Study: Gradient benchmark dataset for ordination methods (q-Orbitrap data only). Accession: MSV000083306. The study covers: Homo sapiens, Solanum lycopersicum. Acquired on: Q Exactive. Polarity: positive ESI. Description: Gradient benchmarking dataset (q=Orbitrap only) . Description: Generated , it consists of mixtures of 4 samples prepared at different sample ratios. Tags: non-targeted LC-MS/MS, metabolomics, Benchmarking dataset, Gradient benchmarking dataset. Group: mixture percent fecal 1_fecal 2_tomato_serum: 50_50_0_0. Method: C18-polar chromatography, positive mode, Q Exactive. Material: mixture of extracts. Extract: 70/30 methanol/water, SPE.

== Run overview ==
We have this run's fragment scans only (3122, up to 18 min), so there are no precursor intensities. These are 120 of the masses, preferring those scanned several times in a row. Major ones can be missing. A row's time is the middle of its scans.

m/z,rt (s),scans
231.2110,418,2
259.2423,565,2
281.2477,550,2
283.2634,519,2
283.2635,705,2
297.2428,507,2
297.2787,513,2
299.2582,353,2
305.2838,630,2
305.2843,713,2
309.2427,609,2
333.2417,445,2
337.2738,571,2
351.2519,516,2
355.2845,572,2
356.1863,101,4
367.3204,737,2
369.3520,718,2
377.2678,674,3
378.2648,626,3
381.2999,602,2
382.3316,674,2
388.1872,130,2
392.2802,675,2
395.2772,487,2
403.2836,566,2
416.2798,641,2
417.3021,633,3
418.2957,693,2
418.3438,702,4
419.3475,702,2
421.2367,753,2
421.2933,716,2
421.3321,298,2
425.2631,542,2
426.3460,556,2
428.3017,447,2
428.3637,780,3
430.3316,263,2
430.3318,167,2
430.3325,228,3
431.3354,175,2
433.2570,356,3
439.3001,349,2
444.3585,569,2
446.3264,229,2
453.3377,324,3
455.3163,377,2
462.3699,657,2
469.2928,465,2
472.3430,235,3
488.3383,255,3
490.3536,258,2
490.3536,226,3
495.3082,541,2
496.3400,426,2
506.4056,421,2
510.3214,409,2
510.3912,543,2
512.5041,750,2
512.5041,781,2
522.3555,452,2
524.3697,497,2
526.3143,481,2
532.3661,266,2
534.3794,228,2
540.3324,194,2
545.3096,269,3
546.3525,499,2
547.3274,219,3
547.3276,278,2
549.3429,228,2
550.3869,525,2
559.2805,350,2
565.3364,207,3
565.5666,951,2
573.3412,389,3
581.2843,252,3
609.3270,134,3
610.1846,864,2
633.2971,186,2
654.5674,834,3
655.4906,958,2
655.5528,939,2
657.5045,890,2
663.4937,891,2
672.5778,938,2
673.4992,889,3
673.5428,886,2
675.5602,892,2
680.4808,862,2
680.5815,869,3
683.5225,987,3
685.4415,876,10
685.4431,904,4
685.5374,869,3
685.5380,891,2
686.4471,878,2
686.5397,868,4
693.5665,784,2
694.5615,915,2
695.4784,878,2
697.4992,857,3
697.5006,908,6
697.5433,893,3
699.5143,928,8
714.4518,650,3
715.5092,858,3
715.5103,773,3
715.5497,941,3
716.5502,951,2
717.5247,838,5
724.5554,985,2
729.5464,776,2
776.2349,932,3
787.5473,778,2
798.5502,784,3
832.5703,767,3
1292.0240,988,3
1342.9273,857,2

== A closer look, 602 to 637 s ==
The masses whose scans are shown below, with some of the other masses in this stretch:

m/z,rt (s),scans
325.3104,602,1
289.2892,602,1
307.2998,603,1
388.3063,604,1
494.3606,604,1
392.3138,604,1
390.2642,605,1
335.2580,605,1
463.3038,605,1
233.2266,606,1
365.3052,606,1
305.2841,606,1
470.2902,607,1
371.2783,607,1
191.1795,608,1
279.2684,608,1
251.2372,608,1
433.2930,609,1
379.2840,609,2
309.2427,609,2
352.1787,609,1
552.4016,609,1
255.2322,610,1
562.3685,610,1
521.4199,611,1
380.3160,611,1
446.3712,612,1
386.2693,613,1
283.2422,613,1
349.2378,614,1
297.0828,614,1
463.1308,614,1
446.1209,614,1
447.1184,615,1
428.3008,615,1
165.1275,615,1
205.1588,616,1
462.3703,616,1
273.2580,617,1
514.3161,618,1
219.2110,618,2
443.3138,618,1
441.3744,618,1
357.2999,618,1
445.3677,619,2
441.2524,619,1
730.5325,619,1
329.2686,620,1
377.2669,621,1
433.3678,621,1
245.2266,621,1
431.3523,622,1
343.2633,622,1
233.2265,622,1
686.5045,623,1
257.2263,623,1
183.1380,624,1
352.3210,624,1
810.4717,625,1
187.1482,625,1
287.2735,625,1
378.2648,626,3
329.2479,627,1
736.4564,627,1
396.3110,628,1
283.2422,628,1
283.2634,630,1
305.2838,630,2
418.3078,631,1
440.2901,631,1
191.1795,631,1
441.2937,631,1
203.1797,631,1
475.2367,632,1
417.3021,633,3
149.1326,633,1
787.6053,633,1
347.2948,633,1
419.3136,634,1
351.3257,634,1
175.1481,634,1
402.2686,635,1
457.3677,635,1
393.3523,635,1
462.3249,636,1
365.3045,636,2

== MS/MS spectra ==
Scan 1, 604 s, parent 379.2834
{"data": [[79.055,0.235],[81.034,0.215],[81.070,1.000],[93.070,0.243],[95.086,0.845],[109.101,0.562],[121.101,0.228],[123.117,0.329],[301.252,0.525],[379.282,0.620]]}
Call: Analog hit: MG 18:3 | [M+H]+ | delta +26.0157 | +C2H2. That gives C23H38O4 ([M+H]+). Treat the relationship as a lead only.
Annotated peaks: 379.282 C23H39O4+ precursor | 123.117 C9H15+ | 109.101 C8H13+ | 95.086 C7H11+ | 93.070 C7H9+ | 81.070 C6H9+ | 79.055 C6H7+

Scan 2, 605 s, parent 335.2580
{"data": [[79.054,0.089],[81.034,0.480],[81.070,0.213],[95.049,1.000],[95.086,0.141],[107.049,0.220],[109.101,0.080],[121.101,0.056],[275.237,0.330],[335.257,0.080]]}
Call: Composition C21H35O3+; not identified further.
Annotated peaks: 335.257 C21H35O3+ precursor | 275.237 C19H31O+ loss of C2H4O2 | 109.101 C8H13+ | 107.049 C7H7O+ | 95.086 C7H11+ | 95.049 C6H7O+ | 81.070 C6H9+ | 81.034 C5H5O+ | 79.054 C6H7+

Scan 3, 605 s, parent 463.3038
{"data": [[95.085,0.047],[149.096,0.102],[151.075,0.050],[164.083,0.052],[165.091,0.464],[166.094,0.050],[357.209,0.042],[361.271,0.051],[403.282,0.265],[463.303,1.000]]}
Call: Losses from the precursor: C2H4O2 to 403.282. Low-mass fragments fit 165.091 C10H13O2+, 151.075 C9H11O2+, 149.096 C10H13O+, 95.085 C7H11+. Tentative formulas, best first: C25H44NaO6+, score 0.10. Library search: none.

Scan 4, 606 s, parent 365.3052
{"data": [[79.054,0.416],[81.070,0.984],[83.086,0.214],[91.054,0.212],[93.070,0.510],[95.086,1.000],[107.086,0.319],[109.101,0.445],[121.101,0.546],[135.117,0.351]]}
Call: Composition C23H41O3+; not identified further.
Annotated peaks: 109.101 C8H13+ | 107.086 C8H11+ | 95.086 C7H11+ | 93.070 C7H9+ | 91.054 C7H7+ | 83.086 C6H11+ | 81.070 C6H9+ | 79.054 C6H7+

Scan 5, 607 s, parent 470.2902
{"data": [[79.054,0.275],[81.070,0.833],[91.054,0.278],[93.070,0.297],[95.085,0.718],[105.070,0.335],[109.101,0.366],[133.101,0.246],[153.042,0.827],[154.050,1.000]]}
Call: Tentative composition C28H40NO5+.
Annotated peaks: 154.050 C7H8NO3+ | 153.042 C7H7NO3+• | 133.101 C10H13+ | 109.101 C8H13+ | 105.070 C8H9+ | 95.085 C7H11+ | 93.070 C7H9+ | 91.054 C7H7+ | 81.070 C6H9+ | 79.054 C6H7+

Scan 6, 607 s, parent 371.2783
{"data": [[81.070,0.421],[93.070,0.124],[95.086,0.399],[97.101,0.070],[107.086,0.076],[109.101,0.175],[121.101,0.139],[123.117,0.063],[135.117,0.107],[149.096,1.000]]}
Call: Likely formula C21H38O5 ([M+H]+, ion C21H39O5+). Likely class: Fatty Acyls.
Annotated peaks: 149.096 C10H13O+ | 123.117 C9H15+ | 109.101 C8H13+ | 107.086 C8H11+ | 97.101 C7H13+ | 95.086 C7H11+ | 93.070 C7H9+ | 81.070 C6H9+

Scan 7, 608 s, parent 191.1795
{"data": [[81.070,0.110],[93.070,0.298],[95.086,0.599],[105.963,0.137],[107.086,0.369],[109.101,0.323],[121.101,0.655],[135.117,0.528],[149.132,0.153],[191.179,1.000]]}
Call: Composition C14H23+; not identified further.
Annotated peaks: 191.179 C14H23+ precursor | 149.132 C11H17+ loss of C3H6 | 109.101 C8H13+ loss of C6H10 | 107.086 C8H11+ loss of C6H12 | 95.086 C7H11+ loss of C7H12 | 93.070 C7H9+ loss of C7H14 | 81.070 C6H9+

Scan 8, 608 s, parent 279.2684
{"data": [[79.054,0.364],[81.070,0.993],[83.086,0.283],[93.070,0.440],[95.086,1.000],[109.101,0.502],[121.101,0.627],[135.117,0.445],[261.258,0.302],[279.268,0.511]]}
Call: Composition C19H35O+; not identified further.
Annotated peaks: 279.268 C19H35O+ precursor | 261.258 C19H33+ loss of H2O | 109.101 C8H13+ | 95.086 C7H11+ | 93.070 C7H9+ | 83.086 C6H11+ | 81.070 C6H9+ | 79.054 C6H7+

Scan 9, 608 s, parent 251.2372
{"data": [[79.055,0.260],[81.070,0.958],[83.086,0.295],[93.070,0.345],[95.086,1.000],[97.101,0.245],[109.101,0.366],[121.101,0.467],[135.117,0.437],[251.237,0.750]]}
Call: Composition C17H31O+; not identified further.
Annotated peaks: 251.237 C17H31O+ precursor | 109.101 C8H13+ | 97.101 C7H13+ | 95.086 C7H11+ | 93.070 C7H9+ | 83.086 C6H11+ | 81.070 C6H9+ | 79.055 C6H7+

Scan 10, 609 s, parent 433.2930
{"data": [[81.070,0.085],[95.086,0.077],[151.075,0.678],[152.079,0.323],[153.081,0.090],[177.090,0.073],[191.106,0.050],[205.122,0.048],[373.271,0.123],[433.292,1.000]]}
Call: Composition C24H42NaO5+; not identified further. This ion alone may not settle the call.
Annotated peaks: 433.292 C24H42NaO5+ precursor | 373.271 C22H38NaO3+ loss of C2H4O2 | 205.122 C13H17O2+ | 191.106 C12H15O2+ | 177.090 C11H13O2+ | 151.075 C9H11O2+ | 95.086 C7H11+ | 81.070 C6H9+

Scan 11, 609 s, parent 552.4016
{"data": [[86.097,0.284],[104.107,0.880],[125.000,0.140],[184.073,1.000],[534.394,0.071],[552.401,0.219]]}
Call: Lipid: LPC 20:0 (C28H58NO7P, [M+H]+). The spectrum gives chain length, not branching or attachment site.
Annotated peaks: 552.401 C28H59NO7P+ precursor | 184.073 C5H15NO4P+ | 125.000 C2H6O4P+ | 104.107 C5H14NO+ | 86.097 C5H12N+

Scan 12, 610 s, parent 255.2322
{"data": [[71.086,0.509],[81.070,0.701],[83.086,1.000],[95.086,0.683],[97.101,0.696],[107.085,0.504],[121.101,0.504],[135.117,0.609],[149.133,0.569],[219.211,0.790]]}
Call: Composition C16H31O2+; not identified further. Likely class: Fatty Acyls.
Annotated peaks: 219.211 C16H27+ loss of 2 H2O | 107.085 C8H11+ | 97.101 C7H13+ | 95.086 C7H11+ | 83.086 C6H11+ | 81.070 C6H9+ | 71.086 C5H11+

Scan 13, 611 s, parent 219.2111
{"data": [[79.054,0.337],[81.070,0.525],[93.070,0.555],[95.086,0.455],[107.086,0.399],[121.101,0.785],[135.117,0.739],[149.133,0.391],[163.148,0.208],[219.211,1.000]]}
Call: Composition C16H27+; not identified further.
Annotated peaks: 219.211 C16H27+ precursor | 163.148 C12H19+ loss of C4H8 | 149.133 C11H17+ loss of C5H10 | 107.086 C8H11+ | 95.086 C7H11+ | 93.070 C7H9+ | 81.070 C6H9+ | 79.054 C6H7+

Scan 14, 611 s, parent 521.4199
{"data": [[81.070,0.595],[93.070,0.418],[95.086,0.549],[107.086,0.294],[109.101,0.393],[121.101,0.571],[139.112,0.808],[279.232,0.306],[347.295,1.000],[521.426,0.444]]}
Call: Composition C32H57O5+; not identified further.
Annotated peaks: 521.426 C32H57O5+ precursor | 347.295 C23H39O2+ | 279.232 C18H31O2+ | 139.112 C9H15O+ | 109.101 C8H13+ | 107.086 C8H11+ | 95.086 C7H11+ | 93.070 C7H9+ | 81.070 C6H9+

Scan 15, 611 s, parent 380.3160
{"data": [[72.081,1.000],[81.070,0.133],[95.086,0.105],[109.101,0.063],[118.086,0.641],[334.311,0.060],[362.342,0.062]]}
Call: Likely formula C23H41NO3 ([M+H]+, ion C23H42NO3+). Likely class: Carboxylic acids and derivatives.
Annotated peaks: 334.311 C22H40NO+ loss of CH2O2 | 118.086 C5H12NO2+ | 109.101 C8H13+ | 95.086 C7H11+ | 81.070 C6H9+ | 72.081 C4H10N+

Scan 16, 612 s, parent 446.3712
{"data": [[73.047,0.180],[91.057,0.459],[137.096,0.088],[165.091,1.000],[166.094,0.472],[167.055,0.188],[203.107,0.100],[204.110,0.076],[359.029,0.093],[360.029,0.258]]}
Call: Low-mass fragments fit 165.091 C10H13O2+, 137.096 C9H13O+. No confident formula. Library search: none.

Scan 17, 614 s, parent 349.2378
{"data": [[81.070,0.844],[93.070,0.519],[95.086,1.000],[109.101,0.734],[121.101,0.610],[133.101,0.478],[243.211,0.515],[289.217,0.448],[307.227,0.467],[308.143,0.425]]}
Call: Composition C21H33O4+; not identified further.
Annotated peaks: 307.227 C19H31O3+ loss of C2H2O | 289.217 C19H29O2+ loss of C2H4O2 | 243.211 C18H27+ | 133.101 C10H13+ | 109.101 C8H13+ | 95.086 C7H11+ | 93.070 C7H9+ | 81.070 C6H9+

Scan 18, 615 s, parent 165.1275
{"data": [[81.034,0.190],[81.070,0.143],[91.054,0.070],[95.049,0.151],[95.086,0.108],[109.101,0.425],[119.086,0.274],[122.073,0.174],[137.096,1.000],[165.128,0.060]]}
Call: Composition C11H17O+; not identified further.
Annotated peaks: 165.128 C11H17O+ precursor | 137.096 C9H13O+ loss of C2H4 | 122.073 C8H10O+• | 119.086 C9H11+ loss of C2H6O | 109.101 C8H13+ loss of C3H4O | 95.086 C7H11+ loss of C4H6O | 95.049 C6H7O+ loss of C5H10 | 91.054 C7H7+ loss of C4H10O | 81.070 C6H9+ loss of C5H8O | 81.034 C5H5O+ loss of C6H12

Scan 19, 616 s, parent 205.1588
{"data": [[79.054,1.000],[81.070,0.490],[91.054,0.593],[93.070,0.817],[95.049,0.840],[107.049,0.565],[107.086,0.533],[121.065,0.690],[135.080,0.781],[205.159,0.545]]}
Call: Composition C14H21O+; not identified further.
Annotated peaks: 205.159 C14H21O+ precursor | 135.080 C9H11O+ loss of C5H10 | 121.065 C8H9O+ loss of C6H12 | 107.086 C8H11+ loss of C6H10O | 107.049 C7H7O+ loss of C7H14 | 95.049 C6H7O+ | 93.070 C7H9+ | 91.054 C7H7+ | 81.070 C6H9+ | 79.054 C6H7+

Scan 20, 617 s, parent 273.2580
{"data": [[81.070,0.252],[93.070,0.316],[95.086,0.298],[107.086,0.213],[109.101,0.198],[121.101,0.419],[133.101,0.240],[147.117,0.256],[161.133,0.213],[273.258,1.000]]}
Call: Composition C20H33+; not identified further.
Annotated peaks: 273.258 C20H33+ precursor | 161.133 C12H17+ | 147.117 C11H15+ | 133.101 C10H13+ | 109.101 C8H13+ | 107.086 C8H11+ | 95.086 C7H11+ | 93.070 C7H9+ | 81.070 C6H9+

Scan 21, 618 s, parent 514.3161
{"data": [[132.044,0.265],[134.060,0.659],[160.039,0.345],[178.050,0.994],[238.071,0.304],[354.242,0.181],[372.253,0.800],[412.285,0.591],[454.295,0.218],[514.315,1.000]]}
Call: Composition C30H44NO6+; not identified further.
Annotated peaks: 514.315 C30H44NO6+ precursor | 454.295 C28H40NO4+ loss of C2H4O2 | 412.285 C26H38NO3+ | 372.253 C23H34NO3+ | 354.242 C23H32NO2+ | 238.071 C11H12NO5+ | 178.050 C9H8NO3+ | 160.039 C9H6NO2+ | 134.060 C8H8NO+ | 132.044 C8H6NO+

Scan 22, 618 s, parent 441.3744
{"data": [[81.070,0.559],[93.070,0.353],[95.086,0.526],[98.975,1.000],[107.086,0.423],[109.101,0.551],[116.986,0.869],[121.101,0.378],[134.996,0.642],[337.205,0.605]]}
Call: Tentative composition C30H49O2+. Likely class: Prenol lipids.
Annotated peaks: 109.101 C8H13+ | 107.086 C8H11+ | 95.086 C7H11+ | 93.070 C7H9+ | 81.070 C6H9+
Possible structures for C30H52O4 [M+H-2H2O]+ (probability): Protopanaxatriol, CC(C)=CCCC(C)(O)C1CCC2(C)C1C(O)CC1C3(C)CCC(O)C(C)(C)C3C(O)CC12C 0.26 | other 0.74

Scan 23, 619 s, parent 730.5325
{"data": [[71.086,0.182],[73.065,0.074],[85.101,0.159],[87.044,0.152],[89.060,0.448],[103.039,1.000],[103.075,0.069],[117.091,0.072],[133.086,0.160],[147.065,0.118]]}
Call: Likely formula C36H72O13 ([M+NH4]+, ion C36H76NO13+). Likely class: Carboxylic acids and derivatives.
Annotated peaks: 147.065 C6H11O4+ | 133.086 C6H13O3+ | 117.091 C6H13O2+ | 103.075 C5H11O2+ | 103.039 C4H7O3+ | 89.060 C4H9O2+ | 87.044 C4H7O2+ | 85.101 C6H13+ | 73.065 C4H9O+ | 71.086 C5H11+

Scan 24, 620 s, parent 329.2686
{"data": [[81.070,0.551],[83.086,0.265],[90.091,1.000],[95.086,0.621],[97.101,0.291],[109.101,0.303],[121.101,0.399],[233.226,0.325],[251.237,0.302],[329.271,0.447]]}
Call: Tentative composition C19H37O4+. This ion alone may not settle the call.
Annotated peaks: 329.271 C19H37O4+ precursor | 251.237 C17H31O+ loss of C2H6O3 | 233.226 C17H29+ | 109.101 C8H13+ | 97.101 C7H13+ | 95.086 C7H11+ | 83.086 C6H11+ | 81.070 C6H9+

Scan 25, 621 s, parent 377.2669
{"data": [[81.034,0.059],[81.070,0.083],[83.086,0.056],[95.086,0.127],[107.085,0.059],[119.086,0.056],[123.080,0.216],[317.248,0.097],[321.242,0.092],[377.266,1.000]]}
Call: Low-mass fragments fit 123.080 C8H11O+, 119.086 C9H11+, 107.085 C8H11+, 95.086 C7H11+, 83.086 C6H11+, 81.070 C6H9+, 81.034 C5H5O+. Tentative formulas, best first: C21H38NaO4+, score 0.12. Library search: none.

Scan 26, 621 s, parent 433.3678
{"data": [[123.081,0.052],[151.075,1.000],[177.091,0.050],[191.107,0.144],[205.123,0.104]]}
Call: Likely formula C28H48O3 ([M+H]+, ion C28H49O3+). Likely class: Prenol lipids.
Annotated peaks: 205.123 C13H17O2+ | 191.107 C12H15O2+ | 177.091 C11H13O2+ | 151.075 C9H11O2+ | 123.081 C8H11O+

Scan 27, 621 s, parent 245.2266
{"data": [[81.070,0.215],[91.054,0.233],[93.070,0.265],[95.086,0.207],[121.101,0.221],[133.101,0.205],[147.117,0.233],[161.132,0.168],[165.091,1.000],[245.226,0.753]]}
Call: Composition C18H29+; not identified further.
Annotated peaks: 245.226 C18H29+ precursor | 161.132 C12H17+ loss of C6H12 | 147.117 C11H15+ loss of C7H14 | 133.101 C10H13+ | 95.086 C7H11+ | 93.070 C7H9+ | 91.054 C7H7+ | 81.070 C6H9+

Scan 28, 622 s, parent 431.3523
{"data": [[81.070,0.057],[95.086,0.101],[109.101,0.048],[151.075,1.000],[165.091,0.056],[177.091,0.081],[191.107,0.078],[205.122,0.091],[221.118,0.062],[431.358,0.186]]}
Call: Composition C28H47O3+; not identified further. Likely class: Prenol lipids.
Annotated peaks: 221.118 C13H17O3+ | 205.122 C13H17O2+ | 191.107 C12H15O2+ | 177.091 C11H13O2+ | 165.091 C10H13O2+ | 151.075 C9H11O2+ | 109.101 C8H13+ | 95.086 C7H11+ | 81.070 C6H9+

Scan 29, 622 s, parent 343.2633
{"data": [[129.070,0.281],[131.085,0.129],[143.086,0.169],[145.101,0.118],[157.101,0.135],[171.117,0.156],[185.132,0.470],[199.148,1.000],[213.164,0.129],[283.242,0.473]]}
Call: Composition C23H35O2+; not identified further.
Annotated peaks: 283.242 C21H31+ loss of C2H4O2 | 213.164 C16H21+ | 199.148 C15H19+ | 185.132 C14H17+ | 171.117 C13H15+ | 157.101 C12H13+ | 145.101 C11H13+ | 143.086 C11H11+ | 131.085 C10H11+ | 129.070 C10H9+
Possible structures for C23H38O4 [M+H-2H2O]+ (probability): Meteneprost, C=C1CC(O)C(C=CC(O)C(C)(C)CCCC)C1CC=CCCCC(=O)O 0.11 | other 0.89

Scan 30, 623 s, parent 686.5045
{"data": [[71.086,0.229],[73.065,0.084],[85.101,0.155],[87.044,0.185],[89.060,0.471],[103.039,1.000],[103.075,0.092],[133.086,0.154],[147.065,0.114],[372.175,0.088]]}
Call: Tentatively CCCCCCCCCCCCCCOCCOCCOCCOCCOCCOCCOCCOCCOCCOCC(=O)O or a related isomer (C34H68O12, [M+NH4]+). Likely class: Carboxylic acids and derivatives.
Annotated peaks: 147.065 C6H11O4+ | 133.086 C6H13O3+ | 103.075 C5H11O2+ | 103.039 C4H7O3+ | 89.060 C4H9O2+ | 87.044 C4H7O2+ | 85.101 C6H13+ | 73.065 C4H9O+ | 71.086 C5H11+
Possible structures for C34H68O12 [M+NH4]+ (probability): CCCCCCCCCCCCCCOCCOCCOCCOCCOCCOCCOCCOCCOCCOCC(=O)O 0.48 | other 0.52

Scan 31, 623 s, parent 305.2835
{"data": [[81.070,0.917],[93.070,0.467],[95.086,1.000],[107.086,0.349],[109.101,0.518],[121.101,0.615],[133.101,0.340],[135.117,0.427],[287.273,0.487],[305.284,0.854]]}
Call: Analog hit: FA 18:2 | [M+H-H2O]+ | delta +42.0470 | +C3H6. Ion formula C21H37O+. Likely change: C3H6 more (longer chain).
Annotated peaks: 305.284 C21H37O+ precursor | 287.273 C21H35+ loss of H2O | 133.101 C10H13+ | 109.101 C8H13+ | 107.086 C8H11+ | 95.086 C7H11+ | 93.070 C7H9+ | 81.070 C6H9+

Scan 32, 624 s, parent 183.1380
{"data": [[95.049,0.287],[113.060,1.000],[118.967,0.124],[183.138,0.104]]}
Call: Composition C11H19O2+; not identified further.
Annotated peaks: 183.138 C11H19O2+ precursor | 113.060 C6H9O2+ loss of C5H10 | 95.049 C6H7O+ loss of C5H12O

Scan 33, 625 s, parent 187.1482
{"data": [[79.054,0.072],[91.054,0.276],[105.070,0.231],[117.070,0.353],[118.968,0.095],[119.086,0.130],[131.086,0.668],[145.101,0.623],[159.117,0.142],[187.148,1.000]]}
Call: Composition C14H19+; not identified further.
Annotated peaks: 187.148 C14H19+ precursor | 159.117 C12H15+ loss of C2H4 | 145.101 C11H13+ loss of C3H6 | 131.086 C10H11+ loss of C4H8 | 119.086 C9H11+ loss of C5H8 | 117.070 C9H9+ loss of C5H10 | 105.070 C8H9+ loss of C6H10 | 91.054 C7H7+ loss of C7H12 | 79.054 C6H7+

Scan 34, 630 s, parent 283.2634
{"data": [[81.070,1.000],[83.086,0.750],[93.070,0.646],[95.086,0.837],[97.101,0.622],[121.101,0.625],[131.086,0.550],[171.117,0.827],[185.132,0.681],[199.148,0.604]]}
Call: Likely the lipid FA 18:1 (C18H34O2, [M+H]+).
Annotated peaks: 97.101 C7H13+ | 95.086 C7H11+ | 93.070 C7H9+ | 83.086 C6H11+ | 81.070 C6H9+

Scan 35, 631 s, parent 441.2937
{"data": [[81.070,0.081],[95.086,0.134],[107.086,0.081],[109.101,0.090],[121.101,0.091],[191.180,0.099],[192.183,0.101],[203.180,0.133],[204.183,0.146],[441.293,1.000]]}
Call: Low-mass fragments fit 109.101 C8H13+, 107.086 C8H11+, 95.086 C7H11+, 81.070 C6H9+. No confident formula. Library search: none.

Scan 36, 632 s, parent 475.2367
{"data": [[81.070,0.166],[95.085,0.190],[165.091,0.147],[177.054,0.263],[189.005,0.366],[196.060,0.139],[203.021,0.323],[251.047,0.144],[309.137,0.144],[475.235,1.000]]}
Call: Low-mass fragments fit 165.091 C10H13O2+, 95.085 C7H11+, 81.070 C6H9+. No confident formula. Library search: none.

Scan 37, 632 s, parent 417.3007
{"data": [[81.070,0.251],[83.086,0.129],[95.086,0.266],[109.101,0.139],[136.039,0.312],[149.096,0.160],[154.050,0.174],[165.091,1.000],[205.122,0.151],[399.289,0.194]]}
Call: Likely formula C26H40O4 ([M+H]+, ion C26H41O4+). A better scan would help confirm this.
Annotated peaks: 399.289 C26H39O3+ loss of H2O | 205.122 C13H17O2+ | 165.091 C10H13O2+ | 149.096 C10H13O+ | 109.101 C8H13+ | 95.086 C7H11+ | 83.086 C6H11+ | 81.070 C6H9+
Possible structures for C26H40O4 [M+H]+ (probability): CC(=CCCCCC(C)C(=O)O)CCCC1(C)CCc2c(C)c(O)c(C)c(C)c2O1 0.07 | CC(=CCCC(C)CCCC1(C)CCc2c(C)c(O)c(C)c(C)c2O1)CCC(=O)O (in silico) 0.04 | other 0.89

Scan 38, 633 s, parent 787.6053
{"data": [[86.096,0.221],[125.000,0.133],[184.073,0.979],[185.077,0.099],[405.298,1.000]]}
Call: Tentative composition C44H85NO8P+. The selected precursor is its M+1 isotope peak.

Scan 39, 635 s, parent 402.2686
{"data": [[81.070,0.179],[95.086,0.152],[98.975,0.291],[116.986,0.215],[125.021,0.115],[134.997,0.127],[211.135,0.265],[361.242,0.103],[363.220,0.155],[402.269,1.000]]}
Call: Low-mass fragments fit 95.086 C7H11+, 81.070 C6H9+. No confident formula. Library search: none.

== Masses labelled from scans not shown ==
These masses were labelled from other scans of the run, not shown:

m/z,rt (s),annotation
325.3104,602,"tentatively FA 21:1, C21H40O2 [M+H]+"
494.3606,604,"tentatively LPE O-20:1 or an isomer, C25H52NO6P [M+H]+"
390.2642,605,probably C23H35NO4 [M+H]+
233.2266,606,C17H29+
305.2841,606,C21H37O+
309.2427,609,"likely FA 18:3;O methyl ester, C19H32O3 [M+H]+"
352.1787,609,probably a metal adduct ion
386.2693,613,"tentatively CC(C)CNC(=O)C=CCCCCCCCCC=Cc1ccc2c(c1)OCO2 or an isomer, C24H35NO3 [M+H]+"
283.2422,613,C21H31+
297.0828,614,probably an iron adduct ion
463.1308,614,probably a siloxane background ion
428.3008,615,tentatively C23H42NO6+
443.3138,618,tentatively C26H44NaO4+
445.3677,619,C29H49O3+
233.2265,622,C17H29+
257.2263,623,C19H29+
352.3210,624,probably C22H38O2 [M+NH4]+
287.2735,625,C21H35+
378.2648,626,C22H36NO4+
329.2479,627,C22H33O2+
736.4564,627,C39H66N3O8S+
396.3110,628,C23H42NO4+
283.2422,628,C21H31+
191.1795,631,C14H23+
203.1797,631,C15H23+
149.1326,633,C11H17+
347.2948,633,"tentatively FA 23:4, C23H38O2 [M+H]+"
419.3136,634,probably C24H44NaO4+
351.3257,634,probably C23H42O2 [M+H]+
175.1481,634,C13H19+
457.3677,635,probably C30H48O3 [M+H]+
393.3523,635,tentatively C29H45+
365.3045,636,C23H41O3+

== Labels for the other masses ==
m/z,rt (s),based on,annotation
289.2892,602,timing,probably [M+H-2H2O]+ of the molecule that gives 325.3104 (tentatively FA 21:1)
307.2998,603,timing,probably [M+H-H2O]+ of the molecule that gives 325.3104 (tentatively FA 21:1)
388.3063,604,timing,probably [M+NH4]+ of the molecule that gives 371.2783 (C21H38O5)
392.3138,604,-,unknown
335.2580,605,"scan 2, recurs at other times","C21H35O3+ (perhaps background, or a peak's tail)"
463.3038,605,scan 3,unknown
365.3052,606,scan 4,C23H41O3+
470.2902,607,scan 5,tentatively C28H40NO5+
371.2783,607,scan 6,probably C21H38O5 [M+H]+
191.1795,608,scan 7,C14H23+
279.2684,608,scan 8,C19H35O+
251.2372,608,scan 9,C17H31O+
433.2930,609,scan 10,probably C24H42NaO5+
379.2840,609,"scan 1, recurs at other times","probably C23H38O4 [M+H]+ (perhaps background, or a peak's tail)"
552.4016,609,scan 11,"LPC 20:0, C28H58NO7P [M+H]+"
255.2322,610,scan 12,C16H31O2+
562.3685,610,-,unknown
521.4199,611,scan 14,C32H57O5+
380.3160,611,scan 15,probably C23H41NO3 [M+H]+
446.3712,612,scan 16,unknown
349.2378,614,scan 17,C21H33O4+
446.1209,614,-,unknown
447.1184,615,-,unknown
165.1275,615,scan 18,C11H17O+
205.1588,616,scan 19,C14H21O+
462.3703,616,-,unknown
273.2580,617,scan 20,C20H33+
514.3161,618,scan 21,C30H44NO6+
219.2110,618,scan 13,C16H27+
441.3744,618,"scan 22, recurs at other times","tentatively C30H49O2+ (perhaps background, or a peak's tail)"
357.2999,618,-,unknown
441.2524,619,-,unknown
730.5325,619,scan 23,probably C36H72O13 [M+NH4]+
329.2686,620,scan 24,tentatively C19H37O4+
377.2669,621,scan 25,unknown
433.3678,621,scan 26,probably C28H48O3 [M+H]+
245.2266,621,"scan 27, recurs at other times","C18H29+ (perhaps background, or a peak's tail)"
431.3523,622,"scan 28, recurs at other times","C28H47O3+ (perhaps background, or a peak's tail)"
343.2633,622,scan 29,C23H35O2+
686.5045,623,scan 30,"tentatively CCCCCCCCCCCCCCOCCOCCOCCOCCOCCOCCOCCOCCOCCOCC(=O)O or an isomer, C34H68O12 [M+NH4]+, usually a lab contaminant"
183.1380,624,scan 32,C11H19O2+
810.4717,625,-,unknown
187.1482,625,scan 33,C14H19+
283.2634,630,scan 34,"likely FA 18:1, C18H34O2 [M+H]+"
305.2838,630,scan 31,C21H37O+
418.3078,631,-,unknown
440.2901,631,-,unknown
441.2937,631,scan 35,unknown
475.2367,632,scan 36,unknown
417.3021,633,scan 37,probably C26H40O4 [M+H]+
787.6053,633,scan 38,perhaps an isotope peak of C44H85NO8P+
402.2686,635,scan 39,unknown
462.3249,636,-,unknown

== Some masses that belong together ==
- At 602 s, 3 masses probably come from one molecule, tentatively FA 21:1 (C21H40O2): 325.3104 [M+H]+, 307.2998 [M+H-H2O]+ and 289.2892 [M+H-2H2O]+.
- At 607 s, 2 masses probably come from one molecule, C21H38O5: 371.2783 [M+H]+ and 388.3063 [M+NH4]+.